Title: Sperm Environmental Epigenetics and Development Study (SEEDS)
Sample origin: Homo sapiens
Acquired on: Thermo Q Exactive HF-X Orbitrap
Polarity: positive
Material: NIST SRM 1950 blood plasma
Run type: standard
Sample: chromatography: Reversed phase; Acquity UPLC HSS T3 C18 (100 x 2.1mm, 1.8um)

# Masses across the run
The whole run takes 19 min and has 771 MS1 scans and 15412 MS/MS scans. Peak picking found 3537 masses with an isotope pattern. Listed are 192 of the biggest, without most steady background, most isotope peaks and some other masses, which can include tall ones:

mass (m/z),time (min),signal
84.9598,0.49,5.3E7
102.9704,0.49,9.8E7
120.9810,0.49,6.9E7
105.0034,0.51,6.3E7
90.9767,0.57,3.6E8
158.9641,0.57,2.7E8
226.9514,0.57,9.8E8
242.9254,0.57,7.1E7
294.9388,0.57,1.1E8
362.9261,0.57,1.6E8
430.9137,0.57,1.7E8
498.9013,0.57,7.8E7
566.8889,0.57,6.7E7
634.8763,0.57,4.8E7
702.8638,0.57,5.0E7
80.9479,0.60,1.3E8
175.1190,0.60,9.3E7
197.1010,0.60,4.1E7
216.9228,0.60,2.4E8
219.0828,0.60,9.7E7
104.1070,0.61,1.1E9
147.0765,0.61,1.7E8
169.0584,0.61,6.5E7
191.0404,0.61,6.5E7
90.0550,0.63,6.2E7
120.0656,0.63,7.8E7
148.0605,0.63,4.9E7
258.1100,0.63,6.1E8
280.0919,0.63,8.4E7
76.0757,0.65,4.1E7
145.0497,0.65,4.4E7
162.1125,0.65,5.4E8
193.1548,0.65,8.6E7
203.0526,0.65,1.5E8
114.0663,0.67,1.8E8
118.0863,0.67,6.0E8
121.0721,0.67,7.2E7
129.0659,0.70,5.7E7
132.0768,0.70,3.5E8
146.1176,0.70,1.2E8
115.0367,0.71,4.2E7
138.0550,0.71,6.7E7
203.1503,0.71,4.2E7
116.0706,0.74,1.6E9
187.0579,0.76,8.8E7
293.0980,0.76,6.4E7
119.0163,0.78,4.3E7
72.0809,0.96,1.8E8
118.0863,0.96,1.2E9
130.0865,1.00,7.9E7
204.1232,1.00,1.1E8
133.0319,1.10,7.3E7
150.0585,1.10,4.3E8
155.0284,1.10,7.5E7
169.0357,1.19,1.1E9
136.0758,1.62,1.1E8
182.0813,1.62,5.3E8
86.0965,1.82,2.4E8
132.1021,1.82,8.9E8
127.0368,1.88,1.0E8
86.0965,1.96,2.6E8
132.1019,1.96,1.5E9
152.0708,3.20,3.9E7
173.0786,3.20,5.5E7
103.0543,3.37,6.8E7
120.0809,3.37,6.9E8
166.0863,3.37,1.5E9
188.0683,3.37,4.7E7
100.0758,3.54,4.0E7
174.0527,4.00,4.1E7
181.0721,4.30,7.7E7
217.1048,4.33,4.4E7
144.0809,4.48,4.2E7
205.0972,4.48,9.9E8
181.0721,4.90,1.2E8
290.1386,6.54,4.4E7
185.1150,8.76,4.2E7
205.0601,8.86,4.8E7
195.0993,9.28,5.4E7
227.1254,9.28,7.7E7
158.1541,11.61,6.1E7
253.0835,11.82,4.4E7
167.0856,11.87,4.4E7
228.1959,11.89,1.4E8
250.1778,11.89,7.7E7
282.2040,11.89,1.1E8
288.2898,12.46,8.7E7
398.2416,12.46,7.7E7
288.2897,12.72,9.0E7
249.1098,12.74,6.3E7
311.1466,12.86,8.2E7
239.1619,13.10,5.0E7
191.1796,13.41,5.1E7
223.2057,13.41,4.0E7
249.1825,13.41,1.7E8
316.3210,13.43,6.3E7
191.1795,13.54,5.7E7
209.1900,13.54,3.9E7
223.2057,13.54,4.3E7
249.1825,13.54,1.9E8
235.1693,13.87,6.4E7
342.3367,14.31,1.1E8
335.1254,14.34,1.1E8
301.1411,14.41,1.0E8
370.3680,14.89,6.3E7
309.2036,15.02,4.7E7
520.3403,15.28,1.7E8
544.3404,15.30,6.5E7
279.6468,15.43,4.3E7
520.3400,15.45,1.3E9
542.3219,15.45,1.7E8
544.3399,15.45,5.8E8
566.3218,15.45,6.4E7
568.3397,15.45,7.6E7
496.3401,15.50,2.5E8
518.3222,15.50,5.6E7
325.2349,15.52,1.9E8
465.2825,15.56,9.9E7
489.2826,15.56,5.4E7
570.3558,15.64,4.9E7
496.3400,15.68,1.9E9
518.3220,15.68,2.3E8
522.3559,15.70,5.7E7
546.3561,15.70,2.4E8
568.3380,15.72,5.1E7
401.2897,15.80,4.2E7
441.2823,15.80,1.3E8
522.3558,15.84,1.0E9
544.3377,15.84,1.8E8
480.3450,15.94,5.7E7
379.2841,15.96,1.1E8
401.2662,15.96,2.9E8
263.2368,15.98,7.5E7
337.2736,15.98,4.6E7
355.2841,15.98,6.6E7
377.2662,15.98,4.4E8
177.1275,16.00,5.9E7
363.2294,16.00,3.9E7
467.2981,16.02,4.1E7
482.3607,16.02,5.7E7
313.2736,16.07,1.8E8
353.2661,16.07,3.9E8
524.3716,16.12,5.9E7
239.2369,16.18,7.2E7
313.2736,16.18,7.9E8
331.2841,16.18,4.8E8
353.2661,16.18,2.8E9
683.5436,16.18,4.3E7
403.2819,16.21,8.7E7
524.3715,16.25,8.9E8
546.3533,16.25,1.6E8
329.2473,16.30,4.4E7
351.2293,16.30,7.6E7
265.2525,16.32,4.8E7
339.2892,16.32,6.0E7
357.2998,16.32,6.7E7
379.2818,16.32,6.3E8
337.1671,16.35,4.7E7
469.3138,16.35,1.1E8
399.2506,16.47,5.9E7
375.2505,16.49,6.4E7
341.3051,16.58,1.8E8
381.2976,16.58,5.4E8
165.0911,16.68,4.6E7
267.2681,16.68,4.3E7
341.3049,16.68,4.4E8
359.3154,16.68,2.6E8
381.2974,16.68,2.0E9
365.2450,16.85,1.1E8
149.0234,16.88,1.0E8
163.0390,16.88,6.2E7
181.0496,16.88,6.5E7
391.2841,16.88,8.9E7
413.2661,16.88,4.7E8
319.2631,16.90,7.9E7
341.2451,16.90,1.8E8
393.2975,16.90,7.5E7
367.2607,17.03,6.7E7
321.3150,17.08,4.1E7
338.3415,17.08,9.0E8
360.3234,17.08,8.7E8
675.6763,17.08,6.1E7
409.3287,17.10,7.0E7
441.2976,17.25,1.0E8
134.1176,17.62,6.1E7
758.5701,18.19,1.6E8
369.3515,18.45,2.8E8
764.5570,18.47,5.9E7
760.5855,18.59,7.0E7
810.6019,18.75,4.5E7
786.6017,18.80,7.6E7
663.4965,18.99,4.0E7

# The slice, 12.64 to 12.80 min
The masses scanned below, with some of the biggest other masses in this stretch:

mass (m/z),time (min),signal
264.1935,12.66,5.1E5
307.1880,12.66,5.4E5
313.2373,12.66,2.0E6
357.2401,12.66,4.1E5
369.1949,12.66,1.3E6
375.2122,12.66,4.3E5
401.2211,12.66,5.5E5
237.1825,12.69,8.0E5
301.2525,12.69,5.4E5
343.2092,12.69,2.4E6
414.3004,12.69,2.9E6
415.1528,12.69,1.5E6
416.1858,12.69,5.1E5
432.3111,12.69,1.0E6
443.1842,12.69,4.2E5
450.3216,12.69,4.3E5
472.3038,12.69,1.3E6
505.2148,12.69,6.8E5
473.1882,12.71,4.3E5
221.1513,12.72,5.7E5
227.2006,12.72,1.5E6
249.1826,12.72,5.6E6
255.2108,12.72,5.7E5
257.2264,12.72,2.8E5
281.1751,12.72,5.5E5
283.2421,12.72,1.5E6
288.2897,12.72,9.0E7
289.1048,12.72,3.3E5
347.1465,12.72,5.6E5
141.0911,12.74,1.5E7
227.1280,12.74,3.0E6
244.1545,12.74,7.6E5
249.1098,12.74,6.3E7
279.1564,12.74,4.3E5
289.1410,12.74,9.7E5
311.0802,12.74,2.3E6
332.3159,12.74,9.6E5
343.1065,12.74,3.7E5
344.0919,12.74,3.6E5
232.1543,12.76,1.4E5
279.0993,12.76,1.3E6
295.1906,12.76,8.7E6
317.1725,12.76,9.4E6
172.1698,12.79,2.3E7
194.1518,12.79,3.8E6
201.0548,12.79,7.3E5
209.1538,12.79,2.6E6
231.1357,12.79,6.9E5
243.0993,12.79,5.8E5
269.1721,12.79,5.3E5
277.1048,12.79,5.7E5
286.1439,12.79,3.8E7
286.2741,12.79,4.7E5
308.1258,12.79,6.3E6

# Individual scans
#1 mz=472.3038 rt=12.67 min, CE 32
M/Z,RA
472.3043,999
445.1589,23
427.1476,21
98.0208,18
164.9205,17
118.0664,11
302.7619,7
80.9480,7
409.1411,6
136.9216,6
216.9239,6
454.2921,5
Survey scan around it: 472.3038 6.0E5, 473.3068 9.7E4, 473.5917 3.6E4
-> Ion formula C26H43NNaO5+; adduct and structure open. Another ion of the same compound would help confirm this.

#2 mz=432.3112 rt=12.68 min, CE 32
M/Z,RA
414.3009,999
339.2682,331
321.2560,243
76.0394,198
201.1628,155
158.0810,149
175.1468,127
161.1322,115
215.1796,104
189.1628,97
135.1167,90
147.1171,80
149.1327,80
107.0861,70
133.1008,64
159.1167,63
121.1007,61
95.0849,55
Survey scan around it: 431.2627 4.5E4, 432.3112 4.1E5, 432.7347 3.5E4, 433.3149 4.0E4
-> [M+H-H2O]+, C26H43NO5, CC(CCC(=O)NCC(=O)O)C1CCC2C3C(O)CC4CC(O)CCC4(C)C3CCC12C, Glycoursodeoxycholic acid [level 2].
Fragment ions: m/z 76.0394 C2H6NO2+; m/z 95.0849 C7H11+; m/z 107.0861 C8H11+; m/z 121.1007 C9H13+; m/z 133.1008 C10H13+; m/z 135.1167 C10H15+; m/z 147.1171 C11H15+; m/z 149.1327 C11H17+; m/z 158.0810 C7H12NO3+ (piece *C(C)CCC(=O)NCC(=O)O); m/z 159.1167 C12H15+; m/z 161.1322 C12H17+; m/z 215.1796 C16H23+; m/z 339.2682 C24H35O+ (C2H7NO3 lost); m/z 414.3009 C26H40NO3+ (H2O lost)

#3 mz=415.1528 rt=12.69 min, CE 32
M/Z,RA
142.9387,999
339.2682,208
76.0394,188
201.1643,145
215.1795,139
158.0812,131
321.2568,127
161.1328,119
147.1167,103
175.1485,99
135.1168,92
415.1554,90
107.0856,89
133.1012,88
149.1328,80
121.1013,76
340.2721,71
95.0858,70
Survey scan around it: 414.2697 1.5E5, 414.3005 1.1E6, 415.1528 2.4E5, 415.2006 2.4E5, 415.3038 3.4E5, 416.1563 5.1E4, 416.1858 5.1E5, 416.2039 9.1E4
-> Small ions: 161.1328 C12H17+, 158.0812 C7H12NO3+, 149.1328 C11H17+, 147.1167 C11H15+, 135.1168 C10H15+, 133.1012 C10H13+, 121.1013 C9H13+, 107.0856 C8H11+, 95.0858 C7H11+, 76.0394 C2H6NO2+. The spectrum may be mixed.

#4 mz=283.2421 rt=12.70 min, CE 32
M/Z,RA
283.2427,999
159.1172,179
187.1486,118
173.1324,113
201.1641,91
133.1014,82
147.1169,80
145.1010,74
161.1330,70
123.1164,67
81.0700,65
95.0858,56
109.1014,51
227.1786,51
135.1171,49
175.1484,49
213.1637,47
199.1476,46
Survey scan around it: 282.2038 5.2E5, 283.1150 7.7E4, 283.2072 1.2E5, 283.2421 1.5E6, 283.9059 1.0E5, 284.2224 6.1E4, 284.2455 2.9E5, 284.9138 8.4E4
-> Ion formula C21H31+; adduct and structure open.
Fragment ions: m/z 81.0700 C6H9+; m/z 95.0858 C7H11+; m/z 109.1014 C8H13+; m/z 123.1164 C9H15+; m/z 133.1014 C10H13+; m/z 135.1171 C10H15+; m/z 145.1010 C11H13+; m/z 147.1169 C11H15+; m/z 159.1172 C12H15+; m/z 161.1330 C12H17+; m/z 173.1324 C13H17+; m/z 175.1484 C13H19+; m/z 187.1486 C14H19+ (C7H12 lost); m/z 199.1476 C15H19+ (C6H12 lost); m/z 201.1641 C15H21+ (C6H10 lost); m/z 213.1637 C16H21+ (C5H10 lost); m/z 283.2427 C21H31+ precursor

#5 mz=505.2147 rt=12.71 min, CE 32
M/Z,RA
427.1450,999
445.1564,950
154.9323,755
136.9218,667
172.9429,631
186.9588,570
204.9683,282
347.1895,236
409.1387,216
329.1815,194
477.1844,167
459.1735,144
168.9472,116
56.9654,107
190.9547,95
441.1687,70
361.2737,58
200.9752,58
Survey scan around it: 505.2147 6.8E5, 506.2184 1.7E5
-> Losses from the precursor: C2H4 to 477.1844, C2H6O to 459.1735, C6H8O6 to 329.1815.

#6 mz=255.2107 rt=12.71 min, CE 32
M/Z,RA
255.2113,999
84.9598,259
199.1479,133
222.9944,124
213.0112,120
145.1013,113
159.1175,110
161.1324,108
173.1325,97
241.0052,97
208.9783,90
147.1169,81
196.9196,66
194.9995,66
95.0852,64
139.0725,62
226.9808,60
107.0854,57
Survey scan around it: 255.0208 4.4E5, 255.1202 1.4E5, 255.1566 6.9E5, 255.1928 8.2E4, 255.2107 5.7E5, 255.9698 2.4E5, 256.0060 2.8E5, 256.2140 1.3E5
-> Ion formula C19H27+; adduct and structure open. Another ion of the same compound would help confirm this. The spectrum may be mixed.

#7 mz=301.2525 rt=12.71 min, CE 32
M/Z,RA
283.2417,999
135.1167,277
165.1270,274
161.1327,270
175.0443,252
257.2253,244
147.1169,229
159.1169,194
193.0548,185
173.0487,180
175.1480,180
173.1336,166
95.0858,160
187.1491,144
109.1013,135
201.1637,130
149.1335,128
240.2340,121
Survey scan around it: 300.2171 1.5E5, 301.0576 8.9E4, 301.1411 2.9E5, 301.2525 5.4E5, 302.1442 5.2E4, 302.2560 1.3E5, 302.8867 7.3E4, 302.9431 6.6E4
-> Losses from the precursor: H2O to 283.2417. Tentative formulas, best first: C21H33O+, score 0.94. Under C21H33O+: peaks explained: 283.2417 C21H31+, 201.1637 C15H21+, 187.1491 C14H19+, 175.1480 C13H19+, 173.1336 C13H17+, 165.1270 C11H17O+, 161.1327 C12H17+, 159.1169 C12H15+, 149.1335 C11H17+, 147.1169 C11H15+, 135.1167 C10H15+, 109.1013 C8H13+, 95.0858 C7H11+.

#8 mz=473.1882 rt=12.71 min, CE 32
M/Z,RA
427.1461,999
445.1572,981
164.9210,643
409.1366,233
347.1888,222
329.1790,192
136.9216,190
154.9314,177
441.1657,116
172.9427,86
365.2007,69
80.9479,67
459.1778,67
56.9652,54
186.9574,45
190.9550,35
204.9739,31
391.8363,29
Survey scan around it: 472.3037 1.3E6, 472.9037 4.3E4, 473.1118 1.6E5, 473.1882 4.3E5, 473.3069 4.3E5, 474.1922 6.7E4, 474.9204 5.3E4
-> Losses from the precursor: C2H4 to 445.1572, C2H6O to 427.1461. The spectrum may be mixed.

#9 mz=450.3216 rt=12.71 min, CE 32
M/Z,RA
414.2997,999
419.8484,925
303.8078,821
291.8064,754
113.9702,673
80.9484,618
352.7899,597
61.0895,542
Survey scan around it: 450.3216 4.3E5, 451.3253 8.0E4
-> C26H44NO5+; most likely C26H43NO5 as [M+H]+. No structure assigned. Some main peaks are unassigned, so the spectrum may be mixed.

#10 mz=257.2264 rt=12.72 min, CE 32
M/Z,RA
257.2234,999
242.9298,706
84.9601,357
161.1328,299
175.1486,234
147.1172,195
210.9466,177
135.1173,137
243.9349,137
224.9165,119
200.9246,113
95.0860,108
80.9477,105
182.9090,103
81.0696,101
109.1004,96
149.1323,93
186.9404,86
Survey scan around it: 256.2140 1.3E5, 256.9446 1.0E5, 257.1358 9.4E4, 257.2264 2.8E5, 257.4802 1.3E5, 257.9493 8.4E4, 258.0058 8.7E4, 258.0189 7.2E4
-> Small ions: 161.1328 C12H17+, 149.1323 C11H17+, 147.1172 C11H15+, 135.1173 C10H15+, 95.0860 C7H11+, 81.0696 C6H9+. The spectrum may be mixed.

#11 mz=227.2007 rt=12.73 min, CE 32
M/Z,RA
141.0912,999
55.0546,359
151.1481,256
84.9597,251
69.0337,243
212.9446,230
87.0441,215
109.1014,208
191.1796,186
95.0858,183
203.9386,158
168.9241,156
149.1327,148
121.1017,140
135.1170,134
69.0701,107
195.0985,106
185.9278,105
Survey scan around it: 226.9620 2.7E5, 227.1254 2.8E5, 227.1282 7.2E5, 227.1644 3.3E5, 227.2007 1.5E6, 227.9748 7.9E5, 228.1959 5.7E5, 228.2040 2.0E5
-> C14H27O2+; most likely C14H26O2 as [M+H]+. No structure assigned.
Fragment ions: m/z 55.0546 C4H7+; m/z 69.0337 C4H5O+; m/z 69.0701 C5H9+; m/z 87.0441 C4H7O2+; m/z 95.0858 C7H11+; m/z 109.1014 C8H13+; m/z 121.1017 C9H13+; m/z 141.0912 C8H13O2+ (C6H14 lost); m/z 149.1327 C11H17+; m/z 151.1481 C11H19+ (C3H8O2 lost); m/z 191.1796 C14H23+ (2 H2O lost)

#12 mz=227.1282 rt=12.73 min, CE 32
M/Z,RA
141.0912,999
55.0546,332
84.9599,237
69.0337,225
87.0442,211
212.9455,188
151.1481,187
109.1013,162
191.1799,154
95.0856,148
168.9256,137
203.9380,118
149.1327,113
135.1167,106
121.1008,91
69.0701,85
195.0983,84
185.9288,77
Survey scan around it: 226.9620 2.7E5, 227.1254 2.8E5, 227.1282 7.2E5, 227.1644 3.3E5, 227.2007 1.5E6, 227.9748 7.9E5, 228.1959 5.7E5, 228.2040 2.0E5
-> C12H19O4+; most likely C12H18O4 as [M+H]+. No structure assigned.
Ranked candidates for C12H18O4 [M+H]+: 1,3-Butyleneglycol dimethacrylate, C=C(C)C(=O)OCCC(C)OC(=O)C(=C)C, p=0.34; Butane-1,4-diyl bis(2-methylprop-2-enoate), C=C(C)C(=O)OCCCCOC(=O)C(=C)C, p=0.27; 4-but-3-enoyloxybutyl but-3-enoate, C=CCC(=O)OCCCCOC(=O)CC=C, p=0.06; [3-[(E)-but-2-enoyl]oxy-2-methylpropyl] (E)-but-2-enoate, CC=CC(=O)OCC(C)COC(=O)C=CC, p=0.05; something else, p=0.28
Fragment ions: m/z 55.0546 C4H7+; m/z 69.0337 C4H5O+; m/z 69.0701 C5H9+; m/z 87.0442 C4H7O2+; m/z 95.0856 C7H11+; m/z 109.1013 C8H13+; m/z 121.1008 C9H13+; m/z 135.1167 C10H15+ (C2H4O4 lost); m/z 141.0912 C8H13O2+ (C4H6O2 lost); m/z 149.1327 C11H17+ (CH2O4 lost)

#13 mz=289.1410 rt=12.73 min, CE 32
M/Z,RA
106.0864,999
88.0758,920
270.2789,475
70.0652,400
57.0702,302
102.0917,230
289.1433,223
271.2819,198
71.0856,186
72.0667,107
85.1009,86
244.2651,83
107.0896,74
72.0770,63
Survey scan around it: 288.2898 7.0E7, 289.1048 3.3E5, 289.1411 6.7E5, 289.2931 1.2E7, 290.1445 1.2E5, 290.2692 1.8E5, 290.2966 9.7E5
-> Small ions: 106.0864 C4H12NO2+, 102.0917 C5H12NO+, 88.0758 C4H10NO+, 85.1009 C6H13+, 71.0856 C5H11+, 70.0652 C4H8N+, 57.0702 C4H9+. The spectrum may be mixed.

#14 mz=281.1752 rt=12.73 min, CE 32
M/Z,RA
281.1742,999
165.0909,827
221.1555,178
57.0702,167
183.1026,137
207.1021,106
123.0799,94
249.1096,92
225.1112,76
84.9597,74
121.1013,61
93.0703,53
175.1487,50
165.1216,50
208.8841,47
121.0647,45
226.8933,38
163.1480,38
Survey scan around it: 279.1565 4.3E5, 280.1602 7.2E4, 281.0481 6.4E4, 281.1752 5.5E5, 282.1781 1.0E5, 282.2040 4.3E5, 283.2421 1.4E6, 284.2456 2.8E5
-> Ion formula C16H25O4+; adduct and structure open.
Fragment ions: m/z 57.0702 C4H9+; m/z 93.0703 C7H9+; m/z 121.0647 C8H9O+; m/z 121.1013 C9H13+; m/z 123.0799 C8H11O+; m/z 163.1480 C12H19+; m/z 165.0909 C10H13O2+; m/z 175.1487 C13H19+; m/z 183.1026 C10H15O3+ (C6H10O lost); m/z 207.1021 C12H15O3+ (C4H10O lost); m/z 281.1742 C16H25O4+ precursor

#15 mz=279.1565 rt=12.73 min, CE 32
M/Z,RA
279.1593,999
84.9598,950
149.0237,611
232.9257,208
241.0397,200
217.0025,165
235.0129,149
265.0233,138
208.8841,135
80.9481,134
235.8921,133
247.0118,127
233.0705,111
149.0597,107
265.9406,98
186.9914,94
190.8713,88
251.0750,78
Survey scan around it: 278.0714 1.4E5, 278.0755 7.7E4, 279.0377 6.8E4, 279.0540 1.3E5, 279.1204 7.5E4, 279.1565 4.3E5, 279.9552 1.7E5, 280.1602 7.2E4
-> Unknown. The spectrum may be mixed.

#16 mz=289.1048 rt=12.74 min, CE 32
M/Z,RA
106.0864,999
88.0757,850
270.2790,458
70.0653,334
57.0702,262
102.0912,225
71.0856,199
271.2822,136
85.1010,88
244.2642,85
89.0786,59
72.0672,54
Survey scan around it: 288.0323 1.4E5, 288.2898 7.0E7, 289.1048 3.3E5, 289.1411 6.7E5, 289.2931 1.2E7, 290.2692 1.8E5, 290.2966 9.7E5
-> Small ions: 106.0864 C4H12NO2+, 102.0912 C5H12NO+, 88.0757 C4H10NO+, 85.1010 C6H13+, 71.0856 C5H11+, 70.0653 C4H8N+, 57.0702 C4H9+. The spectrum may be mixed.

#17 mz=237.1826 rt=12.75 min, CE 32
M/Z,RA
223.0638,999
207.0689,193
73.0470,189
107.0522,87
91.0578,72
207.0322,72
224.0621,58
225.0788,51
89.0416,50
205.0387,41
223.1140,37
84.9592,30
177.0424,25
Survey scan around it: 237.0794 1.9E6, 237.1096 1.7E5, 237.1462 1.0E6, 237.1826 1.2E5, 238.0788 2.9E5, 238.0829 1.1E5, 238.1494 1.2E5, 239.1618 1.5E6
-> Reads as siloxane background ion. The spectrum may be mixed.

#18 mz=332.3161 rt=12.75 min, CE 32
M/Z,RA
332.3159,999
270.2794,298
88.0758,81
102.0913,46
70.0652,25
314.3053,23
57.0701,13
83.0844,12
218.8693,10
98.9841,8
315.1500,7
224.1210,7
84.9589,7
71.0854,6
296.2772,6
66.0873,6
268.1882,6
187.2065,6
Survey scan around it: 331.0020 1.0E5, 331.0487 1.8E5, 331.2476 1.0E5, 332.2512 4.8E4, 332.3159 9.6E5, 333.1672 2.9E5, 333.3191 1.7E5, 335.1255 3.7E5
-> Ion formula C19H42NO3+; adduct and structure open.
Fragment ions: m/z 57.0701 C4H9+; m/z 70.0652 C4H8N+; m/z 88.0758 C4H10NO+; m/z 102.0913 C5H12NO+; m/z 270.2794 C17H36NO+ (C2H6O2 lost); m/z 314.3053 C19H40NO2+ (H2O lost); m/z 332.3159 C19H42NO3+ precursor

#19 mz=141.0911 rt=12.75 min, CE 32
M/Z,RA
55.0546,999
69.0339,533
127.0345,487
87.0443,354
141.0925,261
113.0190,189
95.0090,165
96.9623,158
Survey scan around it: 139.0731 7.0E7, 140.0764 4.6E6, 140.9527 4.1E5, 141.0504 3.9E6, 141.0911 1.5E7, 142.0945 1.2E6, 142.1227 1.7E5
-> Ion formula C8H13O2+; adduct and structure open.
Fragment ions: m/z 55.0546 C4H7+ (C4H6O2 lost); m/z 69.0339 C4H5O+ (C4H8O lost); m/z 87.0443 C4H7O2+ (C4H6 lost); m/z 141.0925 C8H13O2+ precursor

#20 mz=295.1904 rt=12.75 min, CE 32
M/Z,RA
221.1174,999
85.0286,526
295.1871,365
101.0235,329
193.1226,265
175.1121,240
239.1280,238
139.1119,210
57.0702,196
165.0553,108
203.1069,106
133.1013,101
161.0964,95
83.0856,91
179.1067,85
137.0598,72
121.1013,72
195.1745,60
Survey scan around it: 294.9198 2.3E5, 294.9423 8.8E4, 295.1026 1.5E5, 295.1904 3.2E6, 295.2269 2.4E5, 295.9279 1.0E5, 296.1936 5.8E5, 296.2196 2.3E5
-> C17H27O4+; most likely C17H26O4 as [M+H]+. No structure assigned.
Fragment ions: m/z 57.0702 C4H9+; m/z 83.0856 C6H11+; m/z 85.0286 C4H5O2+; m/z 101.0235 C4H5O3+; m/z 121.1013 C9H13+; m/z 133.1013 C10H13+; m/z 137.0598 C8H9O2+; m/z 139.1119 C9H15O+; m/z 161.0964 C11H13O+; m/z 165.0553 C9H9O3+; m/z 175.1121 C12H15O+; m/z 179.1067 C11H15O2+; m/z 193.1226 C12H17O2+; m/z 195.1745 C13H23O+; m/z 221.1174 C13H17O3+ (C4H10O lost); m/z 239.1280 C13H19O4+ (C4H8 lost)

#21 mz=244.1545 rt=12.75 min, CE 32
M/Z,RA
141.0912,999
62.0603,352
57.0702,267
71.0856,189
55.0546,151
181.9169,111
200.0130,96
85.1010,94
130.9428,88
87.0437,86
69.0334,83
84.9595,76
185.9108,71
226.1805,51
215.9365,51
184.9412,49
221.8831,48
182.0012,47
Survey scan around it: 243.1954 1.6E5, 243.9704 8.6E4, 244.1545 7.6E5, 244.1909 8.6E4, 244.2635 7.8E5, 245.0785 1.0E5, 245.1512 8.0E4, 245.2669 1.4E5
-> Comes out with scan 12, and together they fit one molecule, C12H18O4, as [M+H]+ there and [M+NH4]+ here. The ion is then C12H22NO4+.
Fragment ions: m/z 55.0546 C4H7+; m/z 57.0702 C4H9+; m/z 69.0334 C4H5O+; m/z 71.0856 C5H11+; m/z 85.1010 C6H13+; m/z 87.0437 C4H7O2+; m/z 141.0912 C8H13O2+

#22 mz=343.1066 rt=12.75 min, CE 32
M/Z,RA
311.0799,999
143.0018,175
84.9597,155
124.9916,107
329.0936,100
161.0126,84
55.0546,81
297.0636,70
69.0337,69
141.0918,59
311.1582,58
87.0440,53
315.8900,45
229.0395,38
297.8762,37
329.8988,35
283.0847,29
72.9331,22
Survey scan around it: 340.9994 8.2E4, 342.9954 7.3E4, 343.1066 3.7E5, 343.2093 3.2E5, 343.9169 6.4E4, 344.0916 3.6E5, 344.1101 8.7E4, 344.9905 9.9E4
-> Losses from the precursor: CH4O to 311.0799. Small ions: 87.0440 C4H7O2+, 69.0337 C4H5O+, 55.0546 C4H7+. The spectrum may be mixed.

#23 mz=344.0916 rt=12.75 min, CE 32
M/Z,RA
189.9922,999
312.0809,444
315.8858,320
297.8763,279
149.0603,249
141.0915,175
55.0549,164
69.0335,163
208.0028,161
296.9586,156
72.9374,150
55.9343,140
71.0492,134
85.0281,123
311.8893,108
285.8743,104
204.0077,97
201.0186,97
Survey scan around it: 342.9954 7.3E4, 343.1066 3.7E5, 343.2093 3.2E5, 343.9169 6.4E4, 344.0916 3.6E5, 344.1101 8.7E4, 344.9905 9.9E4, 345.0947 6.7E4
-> Small ions: 141.0915 C8H13O2+, 85.0281 C4H5O2+, 71.0492 C4H7O+, 69.0335 C4H5O+.

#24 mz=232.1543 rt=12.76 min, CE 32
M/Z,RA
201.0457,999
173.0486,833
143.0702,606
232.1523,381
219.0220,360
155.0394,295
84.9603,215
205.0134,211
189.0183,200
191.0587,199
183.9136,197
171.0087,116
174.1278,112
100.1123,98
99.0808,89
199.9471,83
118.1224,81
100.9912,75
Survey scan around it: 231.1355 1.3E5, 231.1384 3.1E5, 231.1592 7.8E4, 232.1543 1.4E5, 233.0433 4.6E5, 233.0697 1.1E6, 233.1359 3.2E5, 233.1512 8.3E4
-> Small ions: 143.0702 C7H11O3+, 118.1224 C6H16NO+, 100.1123 C6H14N+, 99.0808 C6H11O+.

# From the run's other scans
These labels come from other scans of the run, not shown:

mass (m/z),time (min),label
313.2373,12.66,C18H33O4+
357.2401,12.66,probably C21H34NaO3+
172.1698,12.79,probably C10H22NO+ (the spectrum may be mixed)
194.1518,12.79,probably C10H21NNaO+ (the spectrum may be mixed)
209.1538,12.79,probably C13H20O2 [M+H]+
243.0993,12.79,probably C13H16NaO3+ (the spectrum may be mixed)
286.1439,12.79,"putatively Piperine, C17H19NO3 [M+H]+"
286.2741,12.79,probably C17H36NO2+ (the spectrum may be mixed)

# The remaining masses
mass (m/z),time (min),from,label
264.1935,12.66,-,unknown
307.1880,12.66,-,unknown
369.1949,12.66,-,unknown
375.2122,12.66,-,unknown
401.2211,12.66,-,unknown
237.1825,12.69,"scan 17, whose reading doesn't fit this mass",unknown
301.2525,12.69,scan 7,unknown
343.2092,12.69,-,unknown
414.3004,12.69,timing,probably [M+H-2H2O]+ of the molecule that gives 432.3111 (putatively Glycoursodeoxycholic acid)
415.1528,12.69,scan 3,unknown
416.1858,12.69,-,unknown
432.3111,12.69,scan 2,"putatively Glycoursodeoxycholic acid, C26H43NO5 [M+H-H2O]+"
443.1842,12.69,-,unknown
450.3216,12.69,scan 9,probably C26H43NO5 [M+H]+ (the spectrum may be mixed)
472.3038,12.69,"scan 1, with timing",probably [M+Na]+ of the molecule that gives 450.3216 (C26H43NO5)
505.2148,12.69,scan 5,unknown
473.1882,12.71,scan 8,unknown
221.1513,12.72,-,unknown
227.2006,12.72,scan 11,probably C14H26O2 [M+H]+
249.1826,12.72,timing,probably [M+Na]+ of the molecule that gives 227.2006 (C14H26O2)
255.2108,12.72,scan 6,probably C19H27+ (the spectrum may be mixed)
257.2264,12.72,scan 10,unknown
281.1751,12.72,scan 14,C16H25O4+
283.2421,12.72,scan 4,C21H31+
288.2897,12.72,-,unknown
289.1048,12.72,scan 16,unknown
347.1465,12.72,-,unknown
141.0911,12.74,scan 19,C8H13O2+
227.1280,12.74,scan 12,probably C12H18O4 [M+H]+
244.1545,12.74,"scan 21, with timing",probably [M+NH4]+ of the molecule that gives 227.1280 (C12H18O4)
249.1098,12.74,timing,probably [M+Na]+ of the molecule that gives 227.1280 (C12H18O4)
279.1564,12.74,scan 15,unknown
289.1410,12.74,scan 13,unknown
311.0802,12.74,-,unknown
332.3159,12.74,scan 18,C19H42NO3+
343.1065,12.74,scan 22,unknown
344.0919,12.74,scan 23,unknown
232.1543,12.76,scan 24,unknown
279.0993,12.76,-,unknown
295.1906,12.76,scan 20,probably C17H26O4 [M+H]+
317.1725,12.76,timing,probably [M+Na]+ of the molecule that gives 295.1906 (C17H26O4)
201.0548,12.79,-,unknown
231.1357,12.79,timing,probably [M+Na]+ of the molecule that gives 209.1538 (C13H20O2)
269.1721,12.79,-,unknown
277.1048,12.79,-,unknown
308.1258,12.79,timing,probably [M+Na]+ of the molecule that gives 286.1439 (putatively Piperine)

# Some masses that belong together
- At 12.69 min, 2 masses probably come from one molecule, putatively Glycoursodeoxycholic acid (C26H43NO5): 432.3111 [M+H-H2O]+ and 414.3004 [M+H-2H2O]+.
- At 12.69 min, 2 masses probably come from one molecule, C26H43NO5: 450.3216 [M+H]+ and 472.3038 [M+Na]+.
- At 12.72 min, 2 masses probably come from one molecule, C14H26O2: 227.2006 [M+H]+ and 249.1826 [M+Na]+.
- At 12.74 min, 3 masses probably come from one molecule, C12H18O4: 227.1280 [M+H]+, 249.1098 [M+Na]+ and 244.1545 [M+NH4]+.
- At 12.76 min, 2 masses probably come from one molecule, C17H26O4: 295.1906 [M+H]+ and 317.1725 [M+Na]+.
- At 12.79 min, 2 masses probably come from one molecule, putatively Piperine (C17H19NO3): 286.1439 [M+H]+ and 308.1258 [M+Na]+.
- At 12.79 min, 2 masses probably come from one molecule, C13H20O2: 209.1538 [M+H]+ and 231.1357 [M+Na]+.